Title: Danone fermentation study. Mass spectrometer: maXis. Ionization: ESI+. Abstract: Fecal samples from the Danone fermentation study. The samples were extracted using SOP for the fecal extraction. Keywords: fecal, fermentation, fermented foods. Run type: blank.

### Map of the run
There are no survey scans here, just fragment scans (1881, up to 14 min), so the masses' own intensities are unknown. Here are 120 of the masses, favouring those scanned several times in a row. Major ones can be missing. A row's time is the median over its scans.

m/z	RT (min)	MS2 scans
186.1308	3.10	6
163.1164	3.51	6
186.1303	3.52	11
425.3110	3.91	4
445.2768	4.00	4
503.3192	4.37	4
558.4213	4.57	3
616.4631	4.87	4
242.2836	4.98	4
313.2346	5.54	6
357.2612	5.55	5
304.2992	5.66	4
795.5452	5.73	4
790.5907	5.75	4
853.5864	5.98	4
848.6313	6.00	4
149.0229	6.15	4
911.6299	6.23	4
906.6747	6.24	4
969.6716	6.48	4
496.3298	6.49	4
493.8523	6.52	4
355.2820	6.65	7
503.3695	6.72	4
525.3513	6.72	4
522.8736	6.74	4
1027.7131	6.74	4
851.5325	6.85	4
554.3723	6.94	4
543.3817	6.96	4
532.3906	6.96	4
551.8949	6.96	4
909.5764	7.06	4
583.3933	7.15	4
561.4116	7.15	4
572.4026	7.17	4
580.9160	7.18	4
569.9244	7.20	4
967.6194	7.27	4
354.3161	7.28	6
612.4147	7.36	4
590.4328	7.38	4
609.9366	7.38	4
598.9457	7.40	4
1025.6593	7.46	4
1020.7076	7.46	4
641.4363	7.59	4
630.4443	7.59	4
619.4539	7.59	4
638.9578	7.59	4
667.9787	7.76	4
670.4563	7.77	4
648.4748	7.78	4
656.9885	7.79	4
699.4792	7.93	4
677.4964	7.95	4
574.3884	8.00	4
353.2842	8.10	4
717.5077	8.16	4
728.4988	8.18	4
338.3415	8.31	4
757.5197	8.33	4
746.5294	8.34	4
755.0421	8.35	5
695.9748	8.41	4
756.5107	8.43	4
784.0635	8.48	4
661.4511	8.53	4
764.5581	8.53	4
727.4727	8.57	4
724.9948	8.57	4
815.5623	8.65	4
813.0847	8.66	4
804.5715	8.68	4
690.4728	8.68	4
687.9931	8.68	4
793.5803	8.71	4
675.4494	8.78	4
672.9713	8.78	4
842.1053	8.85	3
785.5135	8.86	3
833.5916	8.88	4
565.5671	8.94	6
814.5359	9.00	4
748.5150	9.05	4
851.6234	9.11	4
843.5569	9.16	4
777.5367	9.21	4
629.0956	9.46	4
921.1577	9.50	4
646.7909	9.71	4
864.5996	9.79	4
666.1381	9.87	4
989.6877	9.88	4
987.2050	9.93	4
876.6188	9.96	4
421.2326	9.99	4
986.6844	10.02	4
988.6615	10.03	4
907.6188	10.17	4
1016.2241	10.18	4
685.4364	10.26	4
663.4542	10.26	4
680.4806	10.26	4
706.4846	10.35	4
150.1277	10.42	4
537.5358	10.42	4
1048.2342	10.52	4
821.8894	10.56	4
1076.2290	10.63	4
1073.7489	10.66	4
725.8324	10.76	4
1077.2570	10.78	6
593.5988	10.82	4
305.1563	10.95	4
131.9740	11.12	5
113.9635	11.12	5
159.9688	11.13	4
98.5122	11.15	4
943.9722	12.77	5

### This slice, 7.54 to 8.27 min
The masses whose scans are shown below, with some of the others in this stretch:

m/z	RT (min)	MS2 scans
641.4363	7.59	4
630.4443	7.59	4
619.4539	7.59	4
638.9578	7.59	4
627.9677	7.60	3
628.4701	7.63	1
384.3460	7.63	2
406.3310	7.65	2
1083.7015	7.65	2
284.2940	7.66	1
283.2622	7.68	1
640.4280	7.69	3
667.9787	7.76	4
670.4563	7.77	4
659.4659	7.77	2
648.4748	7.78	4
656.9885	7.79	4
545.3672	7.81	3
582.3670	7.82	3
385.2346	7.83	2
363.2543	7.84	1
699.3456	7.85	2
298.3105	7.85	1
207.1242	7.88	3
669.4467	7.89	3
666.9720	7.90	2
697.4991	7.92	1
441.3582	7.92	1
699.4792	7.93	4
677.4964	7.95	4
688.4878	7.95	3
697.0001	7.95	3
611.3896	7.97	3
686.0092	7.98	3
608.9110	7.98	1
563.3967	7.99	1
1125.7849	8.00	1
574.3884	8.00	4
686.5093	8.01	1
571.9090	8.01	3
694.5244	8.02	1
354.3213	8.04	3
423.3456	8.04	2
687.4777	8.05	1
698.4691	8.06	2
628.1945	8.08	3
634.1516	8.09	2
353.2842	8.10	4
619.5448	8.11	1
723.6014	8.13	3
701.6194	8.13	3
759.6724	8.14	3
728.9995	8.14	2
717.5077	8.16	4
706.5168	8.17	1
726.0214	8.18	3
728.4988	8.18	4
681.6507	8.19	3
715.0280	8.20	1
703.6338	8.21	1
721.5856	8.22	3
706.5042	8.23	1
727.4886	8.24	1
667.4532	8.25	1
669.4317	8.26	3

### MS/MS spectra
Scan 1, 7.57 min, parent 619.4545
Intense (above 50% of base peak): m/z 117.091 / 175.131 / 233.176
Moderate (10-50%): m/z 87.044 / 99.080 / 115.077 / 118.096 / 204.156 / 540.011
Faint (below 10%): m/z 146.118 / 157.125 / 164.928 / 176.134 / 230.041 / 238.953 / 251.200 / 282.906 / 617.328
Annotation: Fragments with one fitting formula: 146.118 C7H16NO2+, 87.044 C4H7O2+.

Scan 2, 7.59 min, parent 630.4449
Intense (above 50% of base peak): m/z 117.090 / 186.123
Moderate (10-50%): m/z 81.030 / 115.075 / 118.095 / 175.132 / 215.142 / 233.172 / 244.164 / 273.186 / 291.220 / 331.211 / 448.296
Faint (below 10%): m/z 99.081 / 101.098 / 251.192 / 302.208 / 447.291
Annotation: Fragments with one fitting formula: 99.081 C6H11O+.

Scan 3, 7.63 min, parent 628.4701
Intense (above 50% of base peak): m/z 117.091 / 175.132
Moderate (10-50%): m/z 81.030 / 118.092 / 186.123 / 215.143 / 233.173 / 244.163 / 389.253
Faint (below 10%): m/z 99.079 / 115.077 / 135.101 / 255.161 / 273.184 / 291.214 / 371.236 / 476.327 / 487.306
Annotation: Fragments with one fitting formula: 135.101 C6H15O3+, 117.091 C6H13O2+.

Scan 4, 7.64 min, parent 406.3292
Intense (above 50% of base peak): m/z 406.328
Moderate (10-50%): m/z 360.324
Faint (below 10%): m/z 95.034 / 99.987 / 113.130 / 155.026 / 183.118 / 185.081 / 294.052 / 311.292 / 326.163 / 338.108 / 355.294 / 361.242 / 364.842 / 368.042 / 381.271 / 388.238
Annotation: Mass differences fit CH2O2 to 360.324. Fragments with one fitting formula: 95.034 C3H3N4+. Formula candidates: C25H44NO3+, score 0.10.

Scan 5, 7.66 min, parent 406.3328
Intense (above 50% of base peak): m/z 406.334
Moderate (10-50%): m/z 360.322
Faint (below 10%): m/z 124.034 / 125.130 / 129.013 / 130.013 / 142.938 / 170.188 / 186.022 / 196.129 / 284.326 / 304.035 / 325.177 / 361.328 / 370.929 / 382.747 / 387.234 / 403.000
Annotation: Composition C25H44NO3+; not identified further. This scan alone may not settle the call.

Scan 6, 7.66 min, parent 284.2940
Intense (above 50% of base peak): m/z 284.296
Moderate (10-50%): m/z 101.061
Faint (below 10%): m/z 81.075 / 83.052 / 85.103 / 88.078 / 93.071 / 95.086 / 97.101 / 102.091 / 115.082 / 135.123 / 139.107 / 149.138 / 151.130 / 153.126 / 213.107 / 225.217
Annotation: Ion formula probably C18H38NO+.

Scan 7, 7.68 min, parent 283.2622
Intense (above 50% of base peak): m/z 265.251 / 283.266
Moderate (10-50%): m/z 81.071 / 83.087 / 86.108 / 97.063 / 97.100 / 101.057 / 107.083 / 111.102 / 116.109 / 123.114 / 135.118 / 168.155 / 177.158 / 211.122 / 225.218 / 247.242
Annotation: Mass differences fit H2O to 265.251, 2 H2O to 247.242. Fragments with one fitting formula: 97.100 C7H13+, 81.071 C6H9+.

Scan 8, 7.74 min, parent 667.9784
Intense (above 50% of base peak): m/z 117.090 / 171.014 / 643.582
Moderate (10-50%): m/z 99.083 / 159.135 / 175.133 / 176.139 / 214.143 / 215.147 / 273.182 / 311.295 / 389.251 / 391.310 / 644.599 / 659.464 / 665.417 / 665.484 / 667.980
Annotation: No annotation.

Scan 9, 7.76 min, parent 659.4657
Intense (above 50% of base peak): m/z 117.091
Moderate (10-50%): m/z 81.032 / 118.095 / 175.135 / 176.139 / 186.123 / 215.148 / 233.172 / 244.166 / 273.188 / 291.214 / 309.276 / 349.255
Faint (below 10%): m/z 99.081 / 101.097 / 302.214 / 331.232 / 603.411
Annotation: Fragments with one fitting formula: 101.097 C6H13O+, 99.081 C6H11O+.

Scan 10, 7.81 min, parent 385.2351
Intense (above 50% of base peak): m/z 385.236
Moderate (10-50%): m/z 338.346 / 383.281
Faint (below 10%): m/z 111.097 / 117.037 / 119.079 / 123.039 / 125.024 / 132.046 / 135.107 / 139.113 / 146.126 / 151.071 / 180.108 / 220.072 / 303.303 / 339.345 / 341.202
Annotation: Composition C22H34NaO4+; not identified further. Another ion of the same compound would help confirm this.

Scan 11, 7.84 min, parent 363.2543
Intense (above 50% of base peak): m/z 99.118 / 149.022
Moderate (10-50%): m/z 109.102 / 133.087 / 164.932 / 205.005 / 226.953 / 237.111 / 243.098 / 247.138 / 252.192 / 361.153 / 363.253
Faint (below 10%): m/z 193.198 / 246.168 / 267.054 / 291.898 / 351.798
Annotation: Tentatively Diheptyl phthalate, CCCCCCCOC(=O)c1ccccc1C(=O)OCCCCCCC or a related isomer (C22H34O4, [M+H]+). Confidence 0.61. Likely class: Benzene and substituted derivatives.
Fragment ions: m/z 363.253 C22H35O4+ precursor; m/z 237.111 C13H17O4+; m/z 149.022 C8H5O3+; m/z 109.102 C8H13+; m/z 99.118 C7H15+
Structure candidates for C22H34O4 [M+H]+, most likely first: Diheptyl phthalate, CCCCCCCOC(=O)c1ccccc1C(=O)OCCCCCCC: 13%; Diisoheptyl phthalate, CC(C)CCCCOC(=O)c1ccccc1C(=O)OCCCCC(C)C: 5%; something else: 82%

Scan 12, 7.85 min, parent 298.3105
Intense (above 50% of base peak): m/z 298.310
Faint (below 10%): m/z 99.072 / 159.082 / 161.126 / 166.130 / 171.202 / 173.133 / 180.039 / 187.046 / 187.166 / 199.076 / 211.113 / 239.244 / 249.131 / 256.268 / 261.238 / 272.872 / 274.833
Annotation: Ion formula probably C19H40NO+.

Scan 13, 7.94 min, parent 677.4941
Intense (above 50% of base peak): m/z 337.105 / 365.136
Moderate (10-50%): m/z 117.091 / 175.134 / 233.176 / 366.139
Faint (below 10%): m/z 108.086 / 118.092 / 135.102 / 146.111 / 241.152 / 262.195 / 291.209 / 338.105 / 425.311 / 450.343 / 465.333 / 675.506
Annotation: Ion formula probably C40H69O8+. This scan alone may not settle the call.

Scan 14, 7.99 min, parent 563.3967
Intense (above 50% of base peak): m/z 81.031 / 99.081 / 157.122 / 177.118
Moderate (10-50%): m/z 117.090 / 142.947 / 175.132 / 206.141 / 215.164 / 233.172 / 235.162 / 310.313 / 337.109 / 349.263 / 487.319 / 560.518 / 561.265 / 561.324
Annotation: Fragments with one fitting formula: 157.122 C9H17O2+, 99.081 C6H11O+.

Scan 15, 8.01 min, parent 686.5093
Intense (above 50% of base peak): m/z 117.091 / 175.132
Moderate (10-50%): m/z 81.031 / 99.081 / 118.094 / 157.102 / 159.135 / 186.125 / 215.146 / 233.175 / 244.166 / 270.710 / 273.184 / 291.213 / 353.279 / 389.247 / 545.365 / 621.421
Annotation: Fragments with one fitting formula: 117.091 C6H13O2+, 99.081 C6H11O+.

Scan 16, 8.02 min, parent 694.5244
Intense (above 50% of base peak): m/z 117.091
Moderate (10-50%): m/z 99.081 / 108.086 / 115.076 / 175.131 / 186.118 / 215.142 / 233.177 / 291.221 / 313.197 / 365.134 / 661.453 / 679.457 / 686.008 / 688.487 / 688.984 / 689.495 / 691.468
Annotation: Ion formula probably C40H72NO8+. Another ion of the same compound would help confirm this.

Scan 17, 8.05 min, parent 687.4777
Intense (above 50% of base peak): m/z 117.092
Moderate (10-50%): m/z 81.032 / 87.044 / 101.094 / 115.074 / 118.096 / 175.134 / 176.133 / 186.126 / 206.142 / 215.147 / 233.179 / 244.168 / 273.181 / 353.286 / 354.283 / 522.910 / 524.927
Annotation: Fragments with one fitting formula: 117.092 C6H13O2+, 87.044 C4H7O2+.

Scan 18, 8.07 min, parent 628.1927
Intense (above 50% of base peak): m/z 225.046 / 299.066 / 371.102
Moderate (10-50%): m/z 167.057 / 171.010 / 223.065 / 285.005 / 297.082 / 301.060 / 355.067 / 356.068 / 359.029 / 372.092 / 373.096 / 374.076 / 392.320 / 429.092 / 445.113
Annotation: Reads as siloxane background ion. This scan alone may not settle the call. Confidence 0.93.

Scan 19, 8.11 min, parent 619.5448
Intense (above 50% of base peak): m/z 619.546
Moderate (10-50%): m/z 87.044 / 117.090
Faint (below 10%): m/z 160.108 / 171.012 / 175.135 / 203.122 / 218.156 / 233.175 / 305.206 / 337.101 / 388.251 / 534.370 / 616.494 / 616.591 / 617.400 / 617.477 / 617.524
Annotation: Fragments with one fitting formula: 160.108 C6H14N3O2+, 87.044 C4H7O2+.

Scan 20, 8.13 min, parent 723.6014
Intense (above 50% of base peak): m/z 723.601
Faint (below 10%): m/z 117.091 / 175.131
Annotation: C44H80N2NaO4+; most likely C44H80N2O4 as [M+Na]+. No structure assigned. Another ion of the same compound would help confirm this. Confidence 0.70.
Fragment ions: m/z 723.601 C44H80N2NaO4+ precursor; m/z 117.091 C6H13O2+

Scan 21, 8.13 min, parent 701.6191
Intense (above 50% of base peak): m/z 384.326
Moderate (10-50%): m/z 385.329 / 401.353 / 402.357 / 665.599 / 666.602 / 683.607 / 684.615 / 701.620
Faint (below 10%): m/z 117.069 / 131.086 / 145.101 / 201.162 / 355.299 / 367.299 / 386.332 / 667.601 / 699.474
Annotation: Appears at about the same time as scan 20, and the two masses fit one molecule, C44H80N2O4, as [M+Na]+ there and [M+H]+ here. So this ion is probably C44H81N2O4+.
Fragment ions: m/z 701.620 C44H81N2O4+ precursor; m/z 684.615 C44H80N2O3+•; m/z 683.607 C44H79N2O3+; m/z 666.602 C44H78N2O2+•; m/z 665.599 C44H77N2O2+; m/z 401.353 C26H45N2O+; m/z 384.326 C26H42NO+; m/z 355.299 C25H39O+; m/z 145.101 C11H13+; m/z 131.086 C10H11+; m/z 117.069 C9H9+
Structure candidates for C44H80N2O4 [M+H]+, most likely first: CCCCCCC(O)CCCCCCCCCCC(=O)NCc1cccc(CNC(=O)CCCCCCCCCCC(O)CCCCCC)c1: 28%; CCCCCCC(O)CCCCCCCCCCC(=O)NCc1ccc(CNC(=O)CCCCCCCCCCC(O)CCCCCC)cc1: 17%; CCCCCCCC(O)CCCCCCCCCC(=O)NCc1cccc(CNC(=O)CCCCCCCCCC(O)CCCCCCC)c1: 3%; something else: 52%

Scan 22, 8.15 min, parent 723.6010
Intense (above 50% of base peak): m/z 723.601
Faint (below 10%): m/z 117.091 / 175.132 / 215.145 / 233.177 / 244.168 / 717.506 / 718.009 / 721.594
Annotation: C44H80N2NaO4+; most likely C44H80N2O4 as [M+Na]+. No structure assigned. Another ion of the same compound would help confirm this. Confidence 0.73.
Fragment ions: m/z 723.601 C44H80N2NaO4+ precursor; m/z 244.168 C14H23NNaO+; m/z 233.177 C15H23NO+•; m/z 175.132 C9H19O3+; m/z 117.091 C6H13O2+

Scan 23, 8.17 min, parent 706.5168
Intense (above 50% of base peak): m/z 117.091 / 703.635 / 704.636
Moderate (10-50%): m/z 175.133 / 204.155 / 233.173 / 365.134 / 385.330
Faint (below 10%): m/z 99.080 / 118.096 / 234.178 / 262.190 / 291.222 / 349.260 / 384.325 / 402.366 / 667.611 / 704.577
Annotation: Fragments with one fitting formula: 117.091 C6H13O2+, 99.080 C6H11O+.

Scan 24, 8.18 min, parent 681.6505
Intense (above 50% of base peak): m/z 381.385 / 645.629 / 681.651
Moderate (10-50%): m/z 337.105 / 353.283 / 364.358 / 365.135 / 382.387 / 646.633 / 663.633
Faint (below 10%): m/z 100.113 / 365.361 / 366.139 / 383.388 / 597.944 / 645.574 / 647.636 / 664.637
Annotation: C42H85N2O4+; most likely C42H84N2O4 as [M+H]+. No structure assigned. Confidence 0.92. Likely class: Fatty Acyls. This scan alone may not settle the call.
Fragment ions: m/z 681.651 C42H85N2O4+ precursor; m/z 645.629 C42H81N2O2+; m/z 381.385 C24H49N2O+; m/z 364.358 C24H46NO+; m/z 353.283 C25H37O+; m/z 100.113 C6H14N+
Structure candidates for C42H84N2O4 [M+H]+, most likely first: CCCCCCC(O)CCCCCCCCCCC(=O)NCCCCCCNC(=O)CCCCCCCCCCC(O)CCCCCC: 13%; CCCCCCCCC(O)CCCCCCCCC(=O)NCCCCCCNC(=O)CCCCCCCCC(O)CCCCCCCC: 3%; something else: 84%

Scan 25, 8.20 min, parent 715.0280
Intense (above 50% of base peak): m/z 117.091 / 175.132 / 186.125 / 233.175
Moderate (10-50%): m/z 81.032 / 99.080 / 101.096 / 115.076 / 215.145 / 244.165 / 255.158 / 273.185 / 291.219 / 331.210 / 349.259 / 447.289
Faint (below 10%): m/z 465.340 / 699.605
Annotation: Fragments with one fitting formula: 117.091 C6H13O2+, 115.076 C6H11O2+.

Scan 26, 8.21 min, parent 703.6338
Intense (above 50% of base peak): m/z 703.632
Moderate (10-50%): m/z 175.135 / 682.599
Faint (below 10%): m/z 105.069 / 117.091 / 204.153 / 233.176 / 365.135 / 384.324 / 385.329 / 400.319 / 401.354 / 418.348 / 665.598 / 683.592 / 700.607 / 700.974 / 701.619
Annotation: Elutes with scan 24, and the two masses fit one molecule, C42H84N2O4, as [M+H]+ there and [M+Na]+ here. That would make the ion C42H84N2NaO4+.

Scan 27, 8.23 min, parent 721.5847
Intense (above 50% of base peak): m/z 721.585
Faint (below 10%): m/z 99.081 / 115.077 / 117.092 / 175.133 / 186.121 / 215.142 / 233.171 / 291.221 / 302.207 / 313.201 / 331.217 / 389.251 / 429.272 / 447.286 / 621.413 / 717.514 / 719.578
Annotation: Fragments with one fitting formula: 117.092 C6H13O2+, 99.081 C6H11O+.

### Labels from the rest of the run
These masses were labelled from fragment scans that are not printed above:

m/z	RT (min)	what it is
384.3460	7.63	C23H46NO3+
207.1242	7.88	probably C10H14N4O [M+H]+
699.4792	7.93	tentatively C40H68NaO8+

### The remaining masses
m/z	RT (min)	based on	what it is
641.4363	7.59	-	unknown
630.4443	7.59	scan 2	unknown
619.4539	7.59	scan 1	unknown
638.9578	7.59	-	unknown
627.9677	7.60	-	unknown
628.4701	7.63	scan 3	unknown
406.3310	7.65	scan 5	probably C25H44NO3+
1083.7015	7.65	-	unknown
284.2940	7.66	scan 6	tentatively C18H38NO+
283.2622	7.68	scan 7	unknown
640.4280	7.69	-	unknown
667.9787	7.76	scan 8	unknown
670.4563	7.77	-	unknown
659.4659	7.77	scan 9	unknown
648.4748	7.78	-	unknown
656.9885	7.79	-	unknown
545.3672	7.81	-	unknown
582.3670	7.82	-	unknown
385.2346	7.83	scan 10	probably C22H34NaO4+
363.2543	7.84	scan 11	tentatively Diheptyl phthalate or an isomer, C22H34O4 [M+H]+, usually a lab contaminant
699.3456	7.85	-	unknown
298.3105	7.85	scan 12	tentatively C19H40NO+
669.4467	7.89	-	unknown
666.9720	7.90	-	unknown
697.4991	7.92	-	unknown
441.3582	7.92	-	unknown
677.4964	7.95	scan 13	tentatively C40H69O8+
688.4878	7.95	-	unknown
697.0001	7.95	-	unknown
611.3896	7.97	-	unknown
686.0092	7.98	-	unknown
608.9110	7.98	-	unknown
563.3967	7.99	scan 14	unknown
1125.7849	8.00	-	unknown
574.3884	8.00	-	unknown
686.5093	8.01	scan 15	unknown
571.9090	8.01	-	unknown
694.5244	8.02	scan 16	tentatively C40H72NO8+
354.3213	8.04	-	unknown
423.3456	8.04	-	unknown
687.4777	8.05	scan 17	unknown
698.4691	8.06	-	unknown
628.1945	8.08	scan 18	probably a siloxane background ion
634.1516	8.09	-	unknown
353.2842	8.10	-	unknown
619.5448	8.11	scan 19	unknown
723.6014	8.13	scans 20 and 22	probably C44H80N2O4 [M+Na]+
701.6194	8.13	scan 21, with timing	probably [M+H]+ of the molecule that gives 723.6014 (C44H80N2O4)
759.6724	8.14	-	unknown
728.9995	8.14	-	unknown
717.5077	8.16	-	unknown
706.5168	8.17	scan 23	unknown
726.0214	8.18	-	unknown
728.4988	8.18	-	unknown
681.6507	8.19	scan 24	probably C42H84N2O4 [M+H]+
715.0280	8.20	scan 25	unknown
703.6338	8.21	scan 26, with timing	probably [M+Na]+ of the molecule that gives 681.6507 (C42H84N2O4)
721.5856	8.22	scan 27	unknown
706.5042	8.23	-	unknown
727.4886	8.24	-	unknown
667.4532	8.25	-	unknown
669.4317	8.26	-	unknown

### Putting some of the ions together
- At 8.13 min, 2 masses probably come from one molecule, C44H80N2O4: 723.6014 [M+Na]+ and 701.6194 [M+H]+.
- At 8.19 min, 2 masses probably come from one molecule, C42H84N2O4: 681.6507 [M+H]+ and 703.6338 [M+Na]+.